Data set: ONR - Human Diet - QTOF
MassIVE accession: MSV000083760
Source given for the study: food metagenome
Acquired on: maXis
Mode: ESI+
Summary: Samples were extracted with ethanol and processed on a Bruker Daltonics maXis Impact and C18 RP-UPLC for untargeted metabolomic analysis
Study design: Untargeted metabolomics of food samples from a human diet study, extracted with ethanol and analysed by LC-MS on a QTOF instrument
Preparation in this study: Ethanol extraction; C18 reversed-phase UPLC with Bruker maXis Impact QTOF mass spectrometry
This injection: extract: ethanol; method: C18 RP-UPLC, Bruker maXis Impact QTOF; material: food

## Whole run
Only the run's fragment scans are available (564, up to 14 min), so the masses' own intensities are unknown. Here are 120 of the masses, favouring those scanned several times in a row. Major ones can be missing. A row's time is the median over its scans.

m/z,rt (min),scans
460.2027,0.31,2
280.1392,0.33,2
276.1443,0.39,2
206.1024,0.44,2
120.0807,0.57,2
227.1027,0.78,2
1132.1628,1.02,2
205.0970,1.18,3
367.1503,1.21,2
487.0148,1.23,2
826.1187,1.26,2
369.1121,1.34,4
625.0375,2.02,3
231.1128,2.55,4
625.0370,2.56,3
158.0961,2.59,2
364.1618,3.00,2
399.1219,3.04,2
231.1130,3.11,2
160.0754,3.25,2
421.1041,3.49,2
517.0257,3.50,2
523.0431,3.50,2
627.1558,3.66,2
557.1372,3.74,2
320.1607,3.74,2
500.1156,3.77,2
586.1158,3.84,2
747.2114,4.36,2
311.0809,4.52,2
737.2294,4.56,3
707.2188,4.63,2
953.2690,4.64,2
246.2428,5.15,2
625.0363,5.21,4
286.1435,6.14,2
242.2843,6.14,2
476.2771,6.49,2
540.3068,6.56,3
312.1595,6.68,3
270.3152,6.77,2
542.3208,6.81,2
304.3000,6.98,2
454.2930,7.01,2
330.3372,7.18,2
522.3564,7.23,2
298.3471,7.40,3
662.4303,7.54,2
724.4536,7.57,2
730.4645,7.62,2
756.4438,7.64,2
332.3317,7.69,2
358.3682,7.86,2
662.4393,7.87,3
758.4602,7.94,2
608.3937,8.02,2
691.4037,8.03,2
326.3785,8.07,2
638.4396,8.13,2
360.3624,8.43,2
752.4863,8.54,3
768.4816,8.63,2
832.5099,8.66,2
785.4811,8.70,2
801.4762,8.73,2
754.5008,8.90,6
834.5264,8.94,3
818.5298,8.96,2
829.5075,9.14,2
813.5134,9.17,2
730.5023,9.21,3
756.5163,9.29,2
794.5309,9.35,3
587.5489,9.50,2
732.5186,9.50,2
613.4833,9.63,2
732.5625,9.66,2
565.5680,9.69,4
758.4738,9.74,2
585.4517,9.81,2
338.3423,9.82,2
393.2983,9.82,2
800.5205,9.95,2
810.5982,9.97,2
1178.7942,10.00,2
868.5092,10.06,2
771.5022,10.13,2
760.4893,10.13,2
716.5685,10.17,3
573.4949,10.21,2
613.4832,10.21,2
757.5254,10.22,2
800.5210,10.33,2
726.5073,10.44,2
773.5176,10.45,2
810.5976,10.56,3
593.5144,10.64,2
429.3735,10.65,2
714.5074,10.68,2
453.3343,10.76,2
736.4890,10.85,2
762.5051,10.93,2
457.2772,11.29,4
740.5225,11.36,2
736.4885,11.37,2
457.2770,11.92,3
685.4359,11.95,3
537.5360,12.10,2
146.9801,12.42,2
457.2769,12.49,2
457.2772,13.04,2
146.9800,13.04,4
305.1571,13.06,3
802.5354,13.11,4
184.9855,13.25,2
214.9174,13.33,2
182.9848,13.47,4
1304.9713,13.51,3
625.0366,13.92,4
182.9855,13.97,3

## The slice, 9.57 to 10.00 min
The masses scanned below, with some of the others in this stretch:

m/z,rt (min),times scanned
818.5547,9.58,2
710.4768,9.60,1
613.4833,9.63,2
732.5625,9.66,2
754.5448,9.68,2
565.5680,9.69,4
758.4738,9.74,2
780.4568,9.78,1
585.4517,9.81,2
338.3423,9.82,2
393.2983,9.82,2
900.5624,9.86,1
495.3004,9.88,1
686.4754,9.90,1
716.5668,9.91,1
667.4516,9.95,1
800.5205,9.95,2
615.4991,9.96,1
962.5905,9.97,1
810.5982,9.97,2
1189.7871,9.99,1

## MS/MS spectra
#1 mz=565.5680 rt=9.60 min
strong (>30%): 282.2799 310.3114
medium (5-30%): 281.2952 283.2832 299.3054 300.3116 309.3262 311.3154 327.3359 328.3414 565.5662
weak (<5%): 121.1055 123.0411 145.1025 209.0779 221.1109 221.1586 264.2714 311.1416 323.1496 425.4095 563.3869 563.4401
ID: Composition C36H73N2O2+; not identified further.

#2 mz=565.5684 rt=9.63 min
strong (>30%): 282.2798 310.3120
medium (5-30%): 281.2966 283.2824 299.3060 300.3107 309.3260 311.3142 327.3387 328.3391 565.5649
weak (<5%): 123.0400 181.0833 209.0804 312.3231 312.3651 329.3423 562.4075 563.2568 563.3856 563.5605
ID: Best ion formula, uncertain: C36H73N2O2+. This spectrum alone may not be enough to confirm it.

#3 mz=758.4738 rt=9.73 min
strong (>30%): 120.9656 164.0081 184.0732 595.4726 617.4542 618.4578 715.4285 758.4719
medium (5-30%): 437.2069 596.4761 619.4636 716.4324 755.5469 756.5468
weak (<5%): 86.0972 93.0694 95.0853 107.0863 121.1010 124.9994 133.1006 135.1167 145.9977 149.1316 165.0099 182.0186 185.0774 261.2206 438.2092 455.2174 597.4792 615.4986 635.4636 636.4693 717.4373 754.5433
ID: Composition C41H70NNaO8P+; not identified further. Estimated probability 0.92.
Assigned peaks:
m/z 758.4719 C41H70NNaO8P+ (precursor)
m/z 715.4285 C39H65NaO8P+ (loss of C2H5N)
m/z 595.4726 C39H63O4+ (loss of C2H7NNaO4P)
m/z 164.0081 C2H8NNaO4P+
m/z 145.9977 C2H6NNaO3P+

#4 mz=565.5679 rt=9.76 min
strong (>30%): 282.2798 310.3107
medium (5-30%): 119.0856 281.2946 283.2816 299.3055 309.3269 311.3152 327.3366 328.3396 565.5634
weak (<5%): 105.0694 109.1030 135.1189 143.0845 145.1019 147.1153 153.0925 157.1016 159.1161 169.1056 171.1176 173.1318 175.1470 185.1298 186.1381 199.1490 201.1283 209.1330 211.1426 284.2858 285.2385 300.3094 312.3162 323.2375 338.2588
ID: Tentatively N-[2-(hexadecanoylamino)ethyl]octadecanamide, CCCCCCCCCCCCCCCCCC(=O)NCCNC(=O)CCCCCCCCCCCCCCC or a related isomer (C36H72N2O2, [M+H]+). Estimated probability 0.52.
Structure candidates for C36H72N2O2 [M+H]+, most likely first:
N-[2-(hexadecanoylamino)ethyl]octadecanamide, CCCCCCCCCCCCCCCCCC(=O)NCCNC(=O)CCCCCCCCCCCCCCC: 48%
none of these: 52%
Assigned peaks:
m/z 565.5634 C36H73N2O2+ (precursor)
m/z 327.3366 C20H43N2O+
m/z 310.3107 C20H40NO+
m/z 309.3269 C20H41N2+
m/z 299.3055 C18H39N2O+
m/z 281.2946 C18H37N2+
m/z 119.0856 C9H11+

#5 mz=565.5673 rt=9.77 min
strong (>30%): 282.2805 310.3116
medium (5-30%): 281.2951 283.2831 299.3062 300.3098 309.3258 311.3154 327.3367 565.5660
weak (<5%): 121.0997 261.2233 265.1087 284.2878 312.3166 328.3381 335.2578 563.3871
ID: Best ion formula, uncertain: C36H73N2O2+. This spectrum alone may not be enough to confirm it.

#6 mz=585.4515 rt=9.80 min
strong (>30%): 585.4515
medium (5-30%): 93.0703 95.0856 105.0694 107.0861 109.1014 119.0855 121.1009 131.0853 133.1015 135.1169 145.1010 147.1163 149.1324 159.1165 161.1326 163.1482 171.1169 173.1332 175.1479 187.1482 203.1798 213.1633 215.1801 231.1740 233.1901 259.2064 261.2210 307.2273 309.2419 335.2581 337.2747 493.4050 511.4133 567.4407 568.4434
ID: Composition C37H61O5+; not identified further. Estimated probability 1.00.
Assigned peaks:
m/z 585.4515 C37H61O5+ (precursor)
m/z 567.4407 C37H59O4+ (loss of H2O)
m/z 511.4133 C34H55O3+ (loss of C3H6O2)
m/z 493.4050 C34H53O2+ (loss of C3H8O3)
m/z 335.2581 C21H35O3+
m/z 309.2419 C19H33O3+
m/z 307.2273 C19H31O3+
m/z 261.2210 C18H29O+
m/z 233.1901 C16H25O+
m/z 231.1740 C16H23O+
m/z 215.1801 C16H23+
m/z 213.1633 C16H21+
m/z 203.1798 C15H23+
m/z 187.1482 C14H19+
m/z 175.1479 C13H19+
m/z 173.1332 C13H17+
m/z 171.1169 C13H15+
m/z 163.1482 C12H19+
m/z 161.1326 C12H17+
m/z 159.1165 C12H15+
m/z 149.1324 C11H17+
m/z 147.1163 C11H15+
m/z 145.1010 C11H13+
m/z 135.1169 C10H15+
m/z 133.1015 C10H13+
m/z 131.0853 C10H11+
m/z 121.1009 C9H13+
m/z 119.0855 C9H11+
m/z 109.1014 C8H13+
m/z 107.0861 C8H11+
m/z 105.0694 C8H9+
m/z 95.0856 C7H11+
m/z 93.0703 C7H9+

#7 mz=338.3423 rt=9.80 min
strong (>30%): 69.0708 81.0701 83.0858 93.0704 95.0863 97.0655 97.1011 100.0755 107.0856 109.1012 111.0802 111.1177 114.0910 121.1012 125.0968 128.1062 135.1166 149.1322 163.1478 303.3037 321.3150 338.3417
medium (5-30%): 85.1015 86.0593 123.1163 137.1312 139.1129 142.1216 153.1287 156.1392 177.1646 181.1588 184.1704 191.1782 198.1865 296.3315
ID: Likely formula C22H43NO ([M+H]+, ion C22H44NO+). Estimated probability 0.97.
Assigned peaks:
m/z 338.3417 C22H44NO+ (precursor)
m/z 321.3150 C22H41O+ (loss of NH3)
m/z 303.3037 C22H39+ (loss of H2O + NH3)
m/z 296.3315 C20H42N+ (loss of C2H2O)
m/z 181.1588 C12H21O+ (loss of C10H23N)
m/z 163.1478 C12H19+
m/z 149.1322 C11H17+
m/z 142.1216 C8H16NO+ (loss of C14H28)
m/z 135.1166 C10H15+
m/z 128.1062 C7H14NO+
m/z 125.0968 C8H13O+
m/z 123.1163 C9H15+
m/z 121.1012 C9H13+
m/z 114.0910 C6H12NO+
m/z 111.0802 C7H11O+
m/z 109.1012 C8H13+
m/z 107.0856 C8H11+
m/z 100.0755 C5H10NO+
m/z 97.1011 C7H13+
m/z 97.0655 C6H9O+
m/z 95.0863 C7H11+
m/z 93.0704 C7H9+
m/z 86.0593 C4H8NO+
m/z 85.1015 C6H13+
m/z 83.0858 C6H11+
m/z 81.0701 C6H9+

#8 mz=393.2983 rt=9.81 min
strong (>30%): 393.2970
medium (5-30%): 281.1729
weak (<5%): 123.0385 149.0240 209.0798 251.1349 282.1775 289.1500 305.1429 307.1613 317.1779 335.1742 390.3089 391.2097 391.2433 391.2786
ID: Tentatively Di(2-ethylhexyl) adipate, CCCCC(CC)COC(=O)CCCCC(=O)OCC(CC)CCCC or a related isomer (C22H42O4, [M+Na]+).

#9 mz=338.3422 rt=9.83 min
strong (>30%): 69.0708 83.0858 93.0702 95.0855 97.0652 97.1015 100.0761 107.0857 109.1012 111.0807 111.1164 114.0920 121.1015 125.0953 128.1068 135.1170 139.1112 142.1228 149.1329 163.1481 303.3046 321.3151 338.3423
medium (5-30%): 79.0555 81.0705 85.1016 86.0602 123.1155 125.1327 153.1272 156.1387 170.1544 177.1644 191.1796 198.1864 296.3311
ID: Likely formula C22H43NO ([M+H]+, ion C22H44NO+). Estimated probability 0.97. Class: Fatty Acyls.
Assigned peaks:
m/z 338.3423 C22H44NO+ (precursor)
m/z 321.3151 C22H41O+ (loss of NH3)
m/z 303.3046 C22H39+ (loss of H2O + NH3)
m/z 296.3311 C20H42N+ (loss of C2H2O)
m/z 177.1644 C13H21+
m/z 170.1544 C10H20NO+ (loss of C12H24)
m/z 163.1481 C12H19+
m/z 156.1387 C9H18NO+ (loss of C13H26)
m/z 153.1272 C10H17O+ (loss of C12H27N)
m/z 149.1329 C11H17+
m/z 142.1228 C8H16NO+ (loss of C14H28)
m/z 139.1112 C9H15O+ (loss of C13H29N)
m/z 135.1170 C10H15+
m/z 128.1068 C7H14NO+
m/z 125.1327 C9H17+
m/z 125.0953 C8H13O+
m/z 121.1015 C9H13+
m/z 114.0920 C6H12NO+
m/z 111.1164 C8H15+
m/z 111.0807 C7H11O+
m/z 109.1012 C8H13+
m/z 107.0857 C8H11+
m/z 100.0761 C5H10NO+
m/z 97.1015 C7H13+
m/z 97.0652 C6H9O+
m/z 95.0855 C7H11+
m/z 93.0702 C7H9+
m/z 86.0602 C4H8NO+
m/z 85.1016 C6H13+
m/z 83.0858 C6H11+
m/z 81.0705 C6H9+

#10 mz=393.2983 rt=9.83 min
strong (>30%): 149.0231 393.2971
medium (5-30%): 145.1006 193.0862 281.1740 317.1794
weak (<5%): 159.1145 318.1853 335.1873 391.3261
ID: Best ion formula, uncertain: C22H42NaO4+.

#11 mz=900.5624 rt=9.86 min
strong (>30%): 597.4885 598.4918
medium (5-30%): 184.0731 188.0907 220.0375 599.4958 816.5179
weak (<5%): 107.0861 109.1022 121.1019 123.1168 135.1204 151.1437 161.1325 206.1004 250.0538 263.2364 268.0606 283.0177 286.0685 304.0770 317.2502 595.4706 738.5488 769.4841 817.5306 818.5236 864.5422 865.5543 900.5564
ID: Likely formula C47H82NO13P ([M+H]+, ion C47H83NO13P+). Estimated probability 0.97.
Assigned peaks:
m/z 900.5564 C47H83NO13P+ (precursor)
m/z 816.5179 C46H75NO9P+
m/z 769.4841 C38H74O13P+ (loss of C9H9N)
m/z 597.4885 C39H65O4+
m/z 286.0685 C8H17NO8P+
m/z 220.0375 C7H11NO5P+
m/z 188.0907 C8H14NO4+
m/z 184.0731 C5H15NO4P+

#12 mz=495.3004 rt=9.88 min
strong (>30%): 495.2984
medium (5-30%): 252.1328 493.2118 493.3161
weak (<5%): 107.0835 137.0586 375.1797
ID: Composition C29H45NaO3P+; not identified further. This ion alone may not settle the call.

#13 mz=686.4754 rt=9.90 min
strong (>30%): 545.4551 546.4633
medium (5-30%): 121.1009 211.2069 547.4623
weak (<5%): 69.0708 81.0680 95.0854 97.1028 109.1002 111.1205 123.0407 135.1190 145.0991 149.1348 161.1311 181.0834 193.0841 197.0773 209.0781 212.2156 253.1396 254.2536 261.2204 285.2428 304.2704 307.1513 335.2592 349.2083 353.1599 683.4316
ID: Fragments are those of a phosphatidylethanolamine. Mass fits PE 32:3, C37H68NO8P, as [M+H]+.
Assigned peaks:
m/z 546.4633 C31H65NO4P+ (loss of C6H4O4)
m/z 545.4551 C35H61O4+ (loss of C2H8NO4P)
m/z 121.1009 C9H13+

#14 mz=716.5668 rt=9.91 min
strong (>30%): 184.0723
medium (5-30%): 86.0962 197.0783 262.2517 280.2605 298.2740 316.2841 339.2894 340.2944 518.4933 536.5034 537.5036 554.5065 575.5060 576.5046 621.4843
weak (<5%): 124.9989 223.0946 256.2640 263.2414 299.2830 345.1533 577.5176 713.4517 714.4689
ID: Neutral losses: C6H12O6 to 536.5034. Fragments with one fitting formula: 86.0962 C5H12N+.

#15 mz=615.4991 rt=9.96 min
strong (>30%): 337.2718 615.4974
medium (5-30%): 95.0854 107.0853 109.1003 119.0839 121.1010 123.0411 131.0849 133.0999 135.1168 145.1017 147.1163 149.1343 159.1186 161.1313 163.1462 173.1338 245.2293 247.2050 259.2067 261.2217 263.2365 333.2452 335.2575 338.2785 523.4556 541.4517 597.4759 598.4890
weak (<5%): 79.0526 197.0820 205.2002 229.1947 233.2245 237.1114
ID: Composition C39H67O5+; not identified further.

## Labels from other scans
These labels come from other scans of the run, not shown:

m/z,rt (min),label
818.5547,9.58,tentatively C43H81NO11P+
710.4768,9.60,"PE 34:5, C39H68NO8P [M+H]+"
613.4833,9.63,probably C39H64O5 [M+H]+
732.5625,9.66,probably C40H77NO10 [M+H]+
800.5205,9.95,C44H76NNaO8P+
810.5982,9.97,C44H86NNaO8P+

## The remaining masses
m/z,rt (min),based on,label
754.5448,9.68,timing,probably [M+Na]+ of the molecule that gives 732.5625 (C40H77NO10)
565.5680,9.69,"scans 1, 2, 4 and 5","tentatively N-[2-(hexadecanoylamino)ethyl]octadecanamide or an isomer, C36H72N2O2 [M+H]+, usually a lab contaminant"
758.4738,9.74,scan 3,C41H70NNaO8P+
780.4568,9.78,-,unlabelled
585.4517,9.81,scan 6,C37H61O5+
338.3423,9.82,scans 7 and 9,probably C22H43NO [M+H]+
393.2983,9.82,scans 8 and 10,"tentatively Di(2-ethylhexyl) adipate or an isomer, C22H42O4 [M+Na]+, usually a lab contaminant"
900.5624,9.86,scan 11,probably C47H82NO13P [M+H]+
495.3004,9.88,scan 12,probably C29H45NaO3P+
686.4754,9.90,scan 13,"PE 32:3, C37H68NO8P [M+H]+"
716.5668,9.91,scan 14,unlabelled
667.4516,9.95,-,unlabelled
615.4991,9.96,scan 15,probably C39H67O5+
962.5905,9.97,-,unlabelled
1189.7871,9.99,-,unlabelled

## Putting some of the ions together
- At 9.66 min, 2 masses probably come from one molecule, C40H77NO10: 732.5625 [M+H]+ and 754.5448 [M+Na]+.